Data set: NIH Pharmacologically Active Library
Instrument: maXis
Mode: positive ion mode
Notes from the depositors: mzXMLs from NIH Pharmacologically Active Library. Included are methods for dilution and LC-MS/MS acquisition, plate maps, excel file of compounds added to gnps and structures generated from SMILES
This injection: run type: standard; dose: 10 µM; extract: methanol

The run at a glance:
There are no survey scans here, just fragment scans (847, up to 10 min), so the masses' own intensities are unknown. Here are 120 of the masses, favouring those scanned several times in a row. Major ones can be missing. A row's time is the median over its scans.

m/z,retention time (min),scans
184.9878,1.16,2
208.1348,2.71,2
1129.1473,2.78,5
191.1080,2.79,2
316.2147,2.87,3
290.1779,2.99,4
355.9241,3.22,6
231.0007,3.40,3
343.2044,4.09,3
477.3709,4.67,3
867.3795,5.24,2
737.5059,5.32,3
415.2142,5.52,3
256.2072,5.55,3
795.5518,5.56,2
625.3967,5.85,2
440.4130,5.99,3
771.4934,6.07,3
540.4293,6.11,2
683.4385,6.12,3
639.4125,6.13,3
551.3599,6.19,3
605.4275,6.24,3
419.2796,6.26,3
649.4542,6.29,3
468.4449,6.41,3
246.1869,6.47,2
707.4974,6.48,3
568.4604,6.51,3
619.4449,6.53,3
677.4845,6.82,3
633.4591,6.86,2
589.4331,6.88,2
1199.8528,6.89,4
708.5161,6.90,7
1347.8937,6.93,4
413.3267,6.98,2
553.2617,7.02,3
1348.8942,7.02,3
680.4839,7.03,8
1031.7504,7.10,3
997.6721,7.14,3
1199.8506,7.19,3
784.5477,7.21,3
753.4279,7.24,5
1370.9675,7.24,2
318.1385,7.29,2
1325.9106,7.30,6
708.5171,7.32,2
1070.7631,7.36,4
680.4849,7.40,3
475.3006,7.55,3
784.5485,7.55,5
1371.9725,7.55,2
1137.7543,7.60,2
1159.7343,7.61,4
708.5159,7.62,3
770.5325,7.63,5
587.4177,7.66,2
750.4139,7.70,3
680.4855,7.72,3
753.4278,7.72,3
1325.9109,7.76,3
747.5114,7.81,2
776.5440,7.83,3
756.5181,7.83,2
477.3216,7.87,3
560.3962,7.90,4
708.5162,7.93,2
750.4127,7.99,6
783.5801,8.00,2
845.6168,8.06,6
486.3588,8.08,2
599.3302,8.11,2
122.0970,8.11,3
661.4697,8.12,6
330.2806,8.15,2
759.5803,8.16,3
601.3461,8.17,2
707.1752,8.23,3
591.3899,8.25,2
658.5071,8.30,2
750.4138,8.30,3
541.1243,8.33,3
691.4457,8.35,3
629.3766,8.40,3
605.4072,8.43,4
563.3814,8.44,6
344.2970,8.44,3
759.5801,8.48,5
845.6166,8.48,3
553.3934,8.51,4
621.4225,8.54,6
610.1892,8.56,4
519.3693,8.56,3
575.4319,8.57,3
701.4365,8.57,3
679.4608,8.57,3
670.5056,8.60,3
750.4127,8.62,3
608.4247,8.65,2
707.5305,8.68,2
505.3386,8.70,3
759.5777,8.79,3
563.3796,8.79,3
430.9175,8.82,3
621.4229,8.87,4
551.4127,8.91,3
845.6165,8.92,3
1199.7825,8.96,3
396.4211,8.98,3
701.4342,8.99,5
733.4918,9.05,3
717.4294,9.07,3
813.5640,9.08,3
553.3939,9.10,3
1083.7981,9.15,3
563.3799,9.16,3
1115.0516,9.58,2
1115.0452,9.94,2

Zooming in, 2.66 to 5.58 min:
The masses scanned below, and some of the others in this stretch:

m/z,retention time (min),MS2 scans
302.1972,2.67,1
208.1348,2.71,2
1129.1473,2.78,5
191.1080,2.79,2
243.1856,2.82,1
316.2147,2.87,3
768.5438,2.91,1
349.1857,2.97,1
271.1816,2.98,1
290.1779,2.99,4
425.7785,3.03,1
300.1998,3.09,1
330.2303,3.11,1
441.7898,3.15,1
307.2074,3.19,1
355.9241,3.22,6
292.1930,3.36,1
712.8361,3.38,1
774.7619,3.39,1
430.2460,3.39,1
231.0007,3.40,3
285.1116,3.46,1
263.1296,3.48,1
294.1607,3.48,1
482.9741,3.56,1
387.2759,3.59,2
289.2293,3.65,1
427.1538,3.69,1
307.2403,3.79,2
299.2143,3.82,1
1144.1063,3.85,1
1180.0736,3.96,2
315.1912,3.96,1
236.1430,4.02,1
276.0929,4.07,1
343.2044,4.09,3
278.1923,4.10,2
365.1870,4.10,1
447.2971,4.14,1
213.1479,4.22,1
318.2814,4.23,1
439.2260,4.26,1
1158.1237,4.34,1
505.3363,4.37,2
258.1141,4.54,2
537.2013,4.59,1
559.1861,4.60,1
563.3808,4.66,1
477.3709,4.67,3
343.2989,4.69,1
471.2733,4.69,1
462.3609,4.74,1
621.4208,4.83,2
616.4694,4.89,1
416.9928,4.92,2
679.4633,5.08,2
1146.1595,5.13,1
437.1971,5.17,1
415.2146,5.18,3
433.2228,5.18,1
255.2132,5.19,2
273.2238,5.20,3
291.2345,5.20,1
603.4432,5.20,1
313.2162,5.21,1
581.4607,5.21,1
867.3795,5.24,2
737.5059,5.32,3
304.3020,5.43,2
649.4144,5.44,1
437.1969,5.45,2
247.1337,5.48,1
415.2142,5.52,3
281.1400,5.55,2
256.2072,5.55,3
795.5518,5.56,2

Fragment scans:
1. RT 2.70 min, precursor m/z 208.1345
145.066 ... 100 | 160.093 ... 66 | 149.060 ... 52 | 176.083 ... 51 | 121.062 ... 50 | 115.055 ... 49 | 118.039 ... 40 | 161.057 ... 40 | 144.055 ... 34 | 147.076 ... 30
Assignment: Composition C12H18NO2+; not identified further.
Peak formulas, by exact mass: m/z 115.055 C9H7+ | m/z 145.066 C10H9O+ | m/z 149.060 C9H9O2+ (loss of C3H9N)

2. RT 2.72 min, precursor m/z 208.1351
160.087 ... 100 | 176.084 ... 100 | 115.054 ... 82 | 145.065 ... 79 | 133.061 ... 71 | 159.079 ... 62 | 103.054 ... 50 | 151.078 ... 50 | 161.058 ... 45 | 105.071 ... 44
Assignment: Composition C12H18NO2+; not identified further.
Peak formulas, by exact mass: m/z 103.054 C8H7+ | m/z 105.071 C8H9+ | m/z 115.054 C9H7+ | m/z 145.065 C10H9O+ | m/z 159.079 C11H11O+

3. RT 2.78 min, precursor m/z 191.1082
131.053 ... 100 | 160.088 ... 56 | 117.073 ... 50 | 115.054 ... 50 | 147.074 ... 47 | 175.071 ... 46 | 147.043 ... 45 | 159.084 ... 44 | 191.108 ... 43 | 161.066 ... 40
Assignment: Composition C12H15O2+; not identified further. A better scan would help confirm this. Some main peaks are unassigned, so the spectrum may be mixed.

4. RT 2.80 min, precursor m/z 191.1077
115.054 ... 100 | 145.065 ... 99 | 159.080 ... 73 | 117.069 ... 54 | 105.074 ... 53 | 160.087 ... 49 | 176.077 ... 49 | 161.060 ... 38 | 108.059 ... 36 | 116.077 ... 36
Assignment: Composition C12H15O2+; not identified further.
Ranked candidates for C12H14O2 [M+H]+: Precocene I, COc1ccc2c(c1)OC(C)(C)C=C2, p=25% | 4-methyl-2-[(E)-2-phenylethenyl]-1,3-dioxolane, CC1COC(C=Cc2ccccc2)O1, p=4% | 6-methoxy-4-methyl-1,2,3,4-tetrahydronaphthalen-1-one, COc1ccc2c(c1)C(C)CCC2=O, p=3% | something else, p=68%
Peak formulas, by exact mass: m/z 115.054 C9H7+ (loss of C3H8O2) | m/z 117.069 C9H9+ (loss of C3H6O2) | m/z 145.065 C10H9O+ (loss of C2H6O) | m/z 159.080 C11H11O+ (loss of CH4O) | m/z 161.060 C10H9O2+ (loss of C2H6)

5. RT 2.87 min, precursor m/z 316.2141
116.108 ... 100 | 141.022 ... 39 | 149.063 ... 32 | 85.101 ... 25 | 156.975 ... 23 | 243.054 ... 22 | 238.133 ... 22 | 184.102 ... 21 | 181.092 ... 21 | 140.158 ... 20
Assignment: Tentative composition C16H30NO5+. A better scan would help confirm this.

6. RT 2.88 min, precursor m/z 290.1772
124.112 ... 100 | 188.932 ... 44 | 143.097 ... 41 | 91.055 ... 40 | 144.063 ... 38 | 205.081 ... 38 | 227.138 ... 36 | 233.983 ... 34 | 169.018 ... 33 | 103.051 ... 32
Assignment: Composition C17H24NO3+; not identified further. A better scan would help confirm this. Some main peaks are unassigned, so the spectrum may be mixed.

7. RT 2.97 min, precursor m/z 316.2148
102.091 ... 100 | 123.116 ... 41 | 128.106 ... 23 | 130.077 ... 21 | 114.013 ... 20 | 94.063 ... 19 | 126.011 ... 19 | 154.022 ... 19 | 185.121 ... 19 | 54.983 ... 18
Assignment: Tentative composition C16H30NO5+. A better scan would help confirm this.

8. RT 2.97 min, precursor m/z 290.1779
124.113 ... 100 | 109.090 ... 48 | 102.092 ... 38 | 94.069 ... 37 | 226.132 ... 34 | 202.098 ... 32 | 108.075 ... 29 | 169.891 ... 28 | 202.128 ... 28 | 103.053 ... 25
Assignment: Tentative composition C17H24NO3+.

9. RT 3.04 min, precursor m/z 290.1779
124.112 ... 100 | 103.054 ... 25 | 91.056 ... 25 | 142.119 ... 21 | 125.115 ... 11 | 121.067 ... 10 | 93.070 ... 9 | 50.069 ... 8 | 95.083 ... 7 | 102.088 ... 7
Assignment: Composition C17H24NO3+; not identified further. Likely class: Tropane alkaloids.
Peak formulas, by exact mass: m/z 93.070 C7H9+ | m/z 95.083 C7H11+ | m/z 103.054 C8H7+ | m/z 124.112 C8H14N+

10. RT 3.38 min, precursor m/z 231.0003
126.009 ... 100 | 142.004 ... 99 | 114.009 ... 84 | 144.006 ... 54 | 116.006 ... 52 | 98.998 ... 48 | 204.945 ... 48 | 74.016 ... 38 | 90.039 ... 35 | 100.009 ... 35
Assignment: Tentative composition C8H8ClN2O2S+. Some main peaks are unassigned, so the spectrum may be mixed.

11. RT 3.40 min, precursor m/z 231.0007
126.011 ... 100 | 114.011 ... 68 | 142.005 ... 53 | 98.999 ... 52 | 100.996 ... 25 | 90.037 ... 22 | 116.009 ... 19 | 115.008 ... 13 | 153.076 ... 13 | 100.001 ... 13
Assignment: [M+H]+ of C8H7ClN2O2S; best candidate, uncertain: Diazoxide, CC1=Nc2ccc(Cl)cc2S(=O)(=O)N1.
Ranked candidates for C8H7ClN2O2S [M+H]+: Diazoxide, CC1=Nc2ccc(Cl)cc2S(=O)(=O)N1, p=58% | something else, p=42%
Peak formulas, by exact mass: m/z 114.011 C5H5ClN+ | m/z 126.011 C6H5ClN+ | m/z 142.005 C6H5ClNO+ (loss of C2H3NOS)

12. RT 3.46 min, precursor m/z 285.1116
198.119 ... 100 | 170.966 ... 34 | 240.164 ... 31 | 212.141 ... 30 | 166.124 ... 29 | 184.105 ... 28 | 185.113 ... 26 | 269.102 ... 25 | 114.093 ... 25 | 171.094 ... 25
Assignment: Composition C15H18NaO4+; not identified further. This ion alone may not settle the call. Some main peaks are unassigned, so the spectrum may be mixed.

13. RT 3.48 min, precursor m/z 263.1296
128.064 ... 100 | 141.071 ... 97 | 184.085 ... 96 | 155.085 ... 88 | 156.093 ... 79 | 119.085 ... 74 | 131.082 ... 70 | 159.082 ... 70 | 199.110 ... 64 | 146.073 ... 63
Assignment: Composition C15H19O4+; not identified further.
Peak formulas, by exact mass: m/z 119.085 C9H11+ | m/z 141.071 C11H9+ | m/z 155.085 C12H11+ | m/z 199.110 C14H15O+ (loss of CH2O2 + H2O)

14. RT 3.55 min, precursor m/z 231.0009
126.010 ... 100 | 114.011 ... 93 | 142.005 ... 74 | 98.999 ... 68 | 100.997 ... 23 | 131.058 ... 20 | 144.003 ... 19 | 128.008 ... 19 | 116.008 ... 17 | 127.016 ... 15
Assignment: Likely Diazoxide, CC1=Nc2ccc(Cl)cc2S(=O)(=O)N1 (C8H7ClN2O2S, [M+H]+).
Ranked candidates for C8H7ClN2O2S [M+H]+: Diazoxide, CC1=Nc2ccc(Cl)cc2S(=O)(=O)N1, p=71% | something else, p=29%
Peak formulas, by exact mass: m/z 98.999 C5H4Cl+ | m/z 114.011 C5H5ClN+ | m/z 126.010 C6H5ClN+ | m/z 142.005 C6H5ClNO+ (loss of C2H3NOS)

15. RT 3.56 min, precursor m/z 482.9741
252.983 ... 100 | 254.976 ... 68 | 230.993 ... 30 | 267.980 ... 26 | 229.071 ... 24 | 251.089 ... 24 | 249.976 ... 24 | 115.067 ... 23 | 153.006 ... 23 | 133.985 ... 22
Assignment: Composition C16H14Cl2N4NaO4S2+; not identified further. This ion alone may not settle the call.
Peak formulas, by exact mass: m/z 251.089 C12H12N4NaO+

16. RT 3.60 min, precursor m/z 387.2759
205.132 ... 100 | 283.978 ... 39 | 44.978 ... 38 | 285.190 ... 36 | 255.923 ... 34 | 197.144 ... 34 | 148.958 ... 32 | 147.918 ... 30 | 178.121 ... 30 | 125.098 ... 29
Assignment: Tentative composition C20H36N4NaO2+. A better scan would help confirm this. Some main peaks are unassigned, so the spectrum may be mixed.

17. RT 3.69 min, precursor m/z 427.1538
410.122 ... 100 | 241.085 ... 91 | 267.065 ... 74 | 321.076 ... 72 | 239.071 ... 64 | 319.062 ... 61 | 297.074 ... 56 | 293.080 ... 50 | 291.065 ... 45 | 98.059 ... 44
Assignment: Tentative composition C22H23N2O7+.
Ranked candidates for C22H22N2O7 [M+H]+: 5a,6-anhydrotetracycline, Cc1c2c(c(O)c3c(O)cccc13)C(=O)C1(O)C(O)=C(C(N)=O)C(=O)C(N(C)C)C1C2, p=11% | anhydrotetracycline, Cc1c2c(c(O)c3c(O)cccc13)C(=O)C1(O)C(=O)C(C(N)=O)=C(O)C(N(C)C)C1C2, p=4% | something else, p=85%
Peak formulas, by exact mass: m/z 98.059 C5H8NO+ | m/z 239.071 C15H11O3+ | m/z 241.085 C15H13O3+ | m/z 267.065 C16H11O4+ | m/z 291.065 C18H11O4+ | m/z 293.080 C18H13O4+ | m/z 319.062 C19H11O5+ | m/z 321.076 C19H13O5+ | m/z 410.122 C22H20NO7+ (loss of NH3)

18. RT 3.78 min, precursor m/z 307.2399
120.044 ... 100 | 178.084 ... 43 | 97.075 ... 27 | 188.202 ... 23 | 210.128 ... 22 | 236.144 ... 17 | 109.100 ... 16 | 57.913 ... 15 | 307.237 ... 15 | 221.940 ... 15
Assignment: [M+H]+ of C18H30N2O2; best candidate, uncertain: butacaine, CCCCN(CCCC)CCCOC(=O)c1ccc(N)cc1. Likely class: Benzene and substituted derivatives.
Ranked candidates for C18H30N2O2 [M+H]+: butacaine, CCCCN(CCCC)CCCOC(=O)c1ccc(N)cc1, p=58% | 3-[bis(2-methylpropyl)amino]propyl 4-aminobenzoate, CC(C)CN(CCCOC(=O)c1ccc(N)cc1)CC(C)C, p=8% | something else, p=34%
Peak formulas, by exact mass: m/z 97.075 C5H9N2+ | m/z 109.100 C8H13+ | m/z 120.044 C7H6NO+ | m/z 178.084 C10H12NO2+ | m/z 188.202 C11H26NO+ | m/z 307.237 precursor

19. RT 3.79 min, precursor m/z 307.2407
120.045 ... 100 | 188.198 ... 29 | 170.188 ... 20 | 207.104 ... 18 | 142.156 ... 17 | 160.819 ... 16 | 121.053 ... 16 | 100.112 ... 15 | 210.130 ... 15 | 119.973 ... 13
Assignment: [M+H]+ of C18H30N2O2; best candidate, uncertain: butacaine, CCCCN(CCCC)CCCOC(=O)c1ccc(N)cc1. Some main peaks are unassigned, so the spectrum may be mixed.

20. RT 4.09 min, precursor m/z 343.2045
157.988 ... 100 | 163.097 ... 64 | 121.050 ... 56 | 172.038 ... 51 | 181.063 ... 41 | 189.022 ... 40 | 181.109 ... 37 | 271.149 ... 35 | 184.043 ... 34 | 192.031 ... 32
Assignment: Tentative composition C12H33N4O3P2+.

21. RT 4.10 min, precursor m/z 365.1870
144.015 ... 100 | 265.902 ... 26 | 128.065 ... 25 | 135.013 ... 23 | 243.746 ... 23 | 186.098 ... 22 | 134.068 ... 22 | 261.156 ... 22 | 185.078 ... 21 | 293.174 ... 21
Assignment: Tentative composition C12H32N4NaO3P2+. This ion alone may not settle the call.

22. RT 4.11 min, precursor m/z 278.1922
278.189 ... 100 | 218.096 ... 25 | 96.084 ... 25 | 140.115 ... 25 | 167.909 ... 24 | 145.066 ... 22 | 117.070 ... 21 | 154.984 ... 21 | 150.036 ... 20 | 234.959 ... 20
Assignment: Tentative composition C20H24N+. A better scan would help confirm this. Some main peaks are unassigned, so the spectrum may be mixed.

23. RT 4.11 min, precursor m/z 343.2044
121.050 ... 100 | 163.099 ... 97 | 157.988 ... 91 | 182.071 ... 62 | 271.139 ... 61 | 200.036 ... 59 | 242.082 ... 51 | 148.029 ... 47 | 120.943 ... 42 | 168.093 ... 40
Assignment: [M+H]+ of C12H32N4O3P2; best candidate, uncertain: Tetraisopropyl pyrophosphoramide513-00-8, CC(C)NP(=O)(NC(C)C)OP(=O)(NC(C)C)NC(C)C.

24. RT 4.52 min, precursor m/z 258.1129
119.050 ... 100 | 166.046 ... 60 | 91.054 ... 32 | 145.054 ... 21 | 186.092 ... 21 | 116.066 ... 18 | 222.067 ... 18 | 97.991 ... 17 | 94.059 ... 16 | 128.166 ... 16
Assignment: Composition C15H16NO3+; not identified further. Some main peaks are unassigned, so the spectrum may be mixed.

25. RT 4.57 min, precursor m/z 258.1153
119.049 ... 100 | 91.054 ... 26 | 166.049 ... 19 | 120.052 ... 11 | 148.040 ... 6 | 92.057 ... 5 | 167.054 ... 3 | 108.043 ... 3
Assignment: Tentative composition C12H20NO3S+.
Peak formulas, by exact mass: m/z 91.054 C7H7+ | m/z 119.049 C8H7O+ | m/z 166.049 C8H8NO3+

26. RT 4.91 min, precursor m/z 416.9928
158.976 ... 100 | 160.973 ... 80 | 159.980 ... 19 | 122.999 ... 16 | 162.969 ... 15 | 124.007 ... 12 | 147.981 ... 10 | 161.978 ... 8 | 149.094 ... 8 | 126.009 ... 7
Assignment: Likely inorganic or metal-containing ion.

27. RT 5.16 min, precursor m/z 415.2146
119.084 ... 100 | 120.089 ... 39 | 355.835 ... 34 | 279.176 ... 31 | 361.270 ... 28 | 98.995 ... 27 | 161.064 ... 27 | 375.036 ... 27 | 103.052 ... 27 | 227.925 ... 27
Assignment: Tentative composition C22H32NaO6+. A better scan would help confirm this. Some main peaks are unassigned, so the spectrum may be mixed.

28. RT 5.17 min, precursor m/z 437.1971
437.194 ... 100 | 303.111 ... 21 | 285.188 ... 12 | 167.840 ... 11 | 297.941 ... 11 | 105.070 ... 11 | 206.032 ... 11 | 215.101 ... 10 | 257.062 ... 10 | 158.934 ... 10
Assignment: Tentative composition C24H30NaO6+. This ion alone may not settle the call.

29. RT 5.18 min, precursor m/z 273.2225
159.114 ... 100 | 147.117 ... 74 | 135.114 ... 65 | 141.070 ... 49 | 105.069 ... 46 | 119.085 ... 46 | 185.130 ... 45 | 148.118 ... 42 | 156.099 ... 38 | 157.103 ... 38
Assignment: Tentative composition C19H29O+. Some main peaks are unassigned, so the spectrum may be mixed.

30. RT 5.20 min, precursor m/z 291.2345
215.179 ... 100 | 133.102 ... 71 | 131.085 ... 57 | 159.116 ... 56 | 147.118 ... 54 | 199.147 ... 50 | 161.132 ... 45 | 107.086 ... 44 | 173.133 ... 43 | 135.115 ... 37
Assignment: Likely formula C19H30O2 ([M+H]+, ion C19H31O2+).
Ranked candidates for C19H30O2 [M+H]+: Androsterone, CC12CCC3C(CCC4CC(O)CCC43C)C1CCC2=O, p=22% | CC12CCC(O)CC1CCC1C3CCC(=O)CC3CCC12, p=6% | 3-Hydroxyandrostan-16-one, CC12CCC3C(CCC4CC(O)CCC43C)C1CC(=O)C2, p=6% | CC12CCC3C(CCC4(C)C(=O)CCC34)C1CCC(O)C2, p=3% | something else, p=63%
Peak formulas, by exact mass: m/z 107.086 C8H11+ | m/z 131.085 C10H11+ | m/z 133.102 C10H13+ | m/z 135.115 C10H15+ | m/z 147.118 C11H15+ | m/z 159.116 C12H15+ | m/z 161.132 C12H17+ | m/z 173.133 C13H17+ | m/z 215.179 C16H23+ (loss of C3H8O2)

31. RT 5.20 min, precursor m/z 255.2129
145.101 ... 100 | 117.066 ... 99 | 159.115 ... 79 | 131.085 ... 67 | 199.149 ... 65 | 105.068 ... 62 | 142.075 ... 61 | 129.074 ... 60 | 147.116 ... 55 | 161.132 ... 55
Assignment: Appears at about the same time as scan 30, and the two masses fit one molecule, C19H30O2, as [M+H]+ there and [M+H-2H2O]+ here. The ion is then C19H27+.
Peak formulas, by exact mass: m/z 105.068 C8H9+ | m/z 131.085 C10H11+ | m/z 145.101 C11H13+ | m/z 147.116 C11H15+ | m/z 159.115 C12H15+ (loss of C7H12) | m/z 161.132 C12H17+ (loss of C7H10) | m/z 199.149 C15H19+ (loss of C4H8)

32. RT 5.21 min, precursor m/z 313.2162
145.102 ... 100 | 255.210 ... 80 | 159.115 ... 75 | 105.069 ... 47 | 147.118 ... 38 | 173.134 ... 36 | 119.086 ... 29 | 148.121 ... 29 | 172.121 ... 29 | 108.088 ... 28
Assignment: Comes out with scan 30, and the two masses fit one molecule, C19H30O2, as [M+H]+ there and [M+Na]+ here. So this ion is probably C19H30NaO2+.
Peak formulas, by exact mass: m/z 105.069 C8H9+ | m/z 119.086 C9H11+ | m/z 145.102 C11H13+ | m/z 147.118 C11H15+

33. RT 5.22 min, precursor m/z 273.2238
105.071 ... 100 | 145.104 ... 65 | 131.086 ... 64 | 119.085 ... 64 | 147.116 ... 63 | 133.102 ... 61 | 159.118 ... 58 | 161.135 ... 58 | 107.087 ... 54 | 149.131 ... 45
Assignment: Composition C19H29O+; not identified further.

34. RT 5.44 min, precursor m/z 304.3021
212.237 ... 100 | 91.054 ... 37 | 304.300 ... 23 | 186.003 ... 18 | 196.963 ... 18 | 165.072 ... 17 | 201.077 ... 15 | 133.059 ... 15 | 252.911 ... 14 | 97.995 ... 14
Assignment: Tentative composition C21H38N+. Some main peaks are unassigned, so the spectrum may be mixed.

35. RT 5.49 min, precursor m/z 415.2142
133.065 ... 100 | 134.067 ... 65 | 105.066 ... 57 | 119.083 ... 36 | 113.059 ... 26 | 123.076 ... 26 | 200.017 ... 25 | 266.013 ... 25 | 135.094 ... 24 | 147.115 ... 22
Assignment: Tentative composition C22H32NaO6+. A better scan would help confirm this. Some main peaks are unassigned, so the spectrum may be mixed.

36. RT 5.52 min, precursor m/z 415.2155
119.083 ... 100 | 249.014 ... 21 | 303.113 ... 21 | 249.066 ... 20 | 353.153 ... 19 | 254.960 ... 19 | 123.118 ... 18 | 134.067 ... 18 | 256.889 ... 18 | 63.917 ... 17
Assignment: Tentative composition C24H31O6+. A better scan would help confirm this. Some main peaks are unassigned, so the spectrum may be mixed.

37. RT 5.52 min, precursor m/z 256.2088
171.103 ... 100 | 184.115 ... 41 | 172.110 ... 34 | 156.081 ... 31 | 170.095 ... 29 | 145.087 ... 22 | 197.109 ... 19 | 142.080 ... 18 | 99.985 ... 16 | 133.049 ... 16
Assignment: Tentative composition C18H26N+. A better scan would help confirm this. Some main peaks are unassigned, so the spectrum may be mixed.

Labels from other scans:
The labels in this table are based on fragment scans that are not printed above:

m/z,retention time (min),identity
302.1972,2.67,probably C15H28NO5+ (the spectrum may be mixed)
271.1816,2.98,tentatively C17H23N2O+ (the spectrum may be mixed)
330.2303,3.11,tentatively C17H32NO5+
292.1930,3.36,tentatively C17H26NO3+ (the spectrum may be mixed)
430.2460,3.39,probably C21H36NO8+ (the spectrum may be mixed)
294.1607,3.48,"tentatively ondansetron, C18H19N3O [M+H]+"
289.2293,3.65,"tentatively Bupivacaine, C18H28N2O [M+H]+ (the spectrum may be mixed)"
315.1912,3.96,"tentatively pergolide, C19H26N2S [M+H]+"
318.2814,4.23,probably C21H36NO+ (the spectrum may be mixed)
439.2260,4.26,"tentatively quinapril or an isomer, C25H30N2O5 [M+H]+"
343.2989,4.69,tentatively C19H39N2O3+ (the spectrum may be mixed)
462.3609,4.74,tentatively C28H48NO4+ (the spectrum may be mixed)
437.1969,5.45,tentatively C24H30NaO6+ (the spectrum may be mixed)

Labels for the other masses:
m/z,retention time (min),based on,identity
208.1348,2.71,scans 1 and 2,C12H18NO2+
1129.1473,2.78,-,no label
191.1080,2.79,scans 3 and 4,probably C12H15O2+ (the spectrum may be mixed)
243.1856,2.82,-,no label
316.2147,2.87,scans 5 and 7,tentatively C16H30NO5+
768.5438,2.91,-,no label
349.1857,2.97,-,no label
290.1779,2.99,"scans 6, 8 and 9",probably C17H24NO3+ (the spectrum may be mixed)
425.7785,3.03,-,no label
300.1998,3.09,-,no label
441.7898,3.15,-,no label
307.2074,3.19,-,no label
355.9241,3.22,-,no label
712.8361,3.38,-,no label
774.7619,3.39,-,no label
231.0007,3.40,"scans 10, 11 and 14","likely Diazoxide, C8H7ClN2O2S [M+H]+"
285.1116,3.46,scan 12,probably C15H18NaO4+ (the spectrum may be mixed)
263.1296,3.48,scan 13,C15H19O4+
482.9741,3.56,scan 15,probably C16H14Cl2N4NaO4S2+
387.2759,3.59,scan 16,tentatively C20H36N4NaO2+ (the spectrum may be mixed)
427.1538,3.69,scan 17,tentatively C22H23N2O7+
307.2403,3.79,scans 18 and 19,"tentatively butacaine, C18H30N2O2 [M+H]+"
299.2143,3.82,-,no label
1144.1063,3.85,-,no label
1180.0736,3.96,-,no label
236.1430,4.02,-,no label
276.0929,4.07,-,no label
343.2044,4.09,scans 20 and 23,"tentatively Tetraisopropyl pyrophosphoramide513-00-8, C12H32N4O3P2 [M+H]+"
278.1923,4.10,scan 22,tentatively C20H24N+ (the spectrum may be mixed)
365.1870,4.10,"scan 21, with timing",probably [M+Na]+ of the molecule that gives 343.2044 (tentatively Tetraisopropyl pyrophosphoramide513-00-8)
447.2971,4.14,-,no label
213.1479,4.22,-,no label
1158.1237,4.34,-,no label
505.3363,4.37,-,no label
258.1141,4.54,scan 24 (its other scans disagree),probably C15H16NO3+ (the spectrum may be mixed)
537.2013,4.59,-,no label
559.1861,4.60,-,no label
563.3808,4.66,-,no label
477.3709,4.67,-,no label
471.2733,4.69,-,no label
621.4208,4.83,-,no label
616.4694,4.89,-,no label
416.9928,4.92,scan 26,probably an inorganic or metal-containing ion
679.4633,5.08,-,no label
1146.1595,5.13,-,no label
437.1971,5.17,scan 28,tentatively C24H30NaO6+
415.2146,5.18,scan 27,tentatively C22H32NaO6+ (the spectrum may be mixed)
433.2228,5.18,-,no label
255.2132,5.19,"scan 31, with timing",probably [M+H-2H2O]+ of the molecule that gives 291.2345 (C19H30O2)
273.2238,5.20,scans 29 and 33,tentatively C19H29O+ (the spectrum may be mixed)
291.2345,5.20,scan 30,probably C19H30O2 [M+H]+
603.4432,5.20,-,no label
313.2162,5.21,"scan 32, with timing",probably [M+Na]+ of the molecule that gives 291.2345 (C19H30O2)
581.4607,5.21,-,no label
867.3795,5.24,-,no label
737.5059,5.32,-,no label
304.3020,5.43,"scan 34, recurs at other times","tentatively C21H38N+ (the spectrum may be mixed) (perhaps background, or a peak's tail)"
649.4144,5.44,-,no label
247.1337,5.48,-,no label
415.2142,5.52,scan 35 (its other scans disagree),tentatively C22H32NaO6+ (the spectrum may be mixed)
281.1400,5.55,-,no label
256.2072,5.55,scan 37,tentatively C18H26N+ (the spectrum may be mixed)
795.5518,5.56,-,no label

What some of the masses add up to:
- At 4.09 min, 2 masses probably come from one molecule, tentatively Tetraisopropyl pyrophosphoramide513-00-8 (C12H32N4O3P2): 343.2044 [M+H]+ and 365.1870 [M+Na]+.
- At 5.20 min, 3 masses probably come from one molecule, C19H30O2: 291.2345 [M+H]+, 313.2162 [M+Na]+ and 255.2132 [M+H-2H2O]+.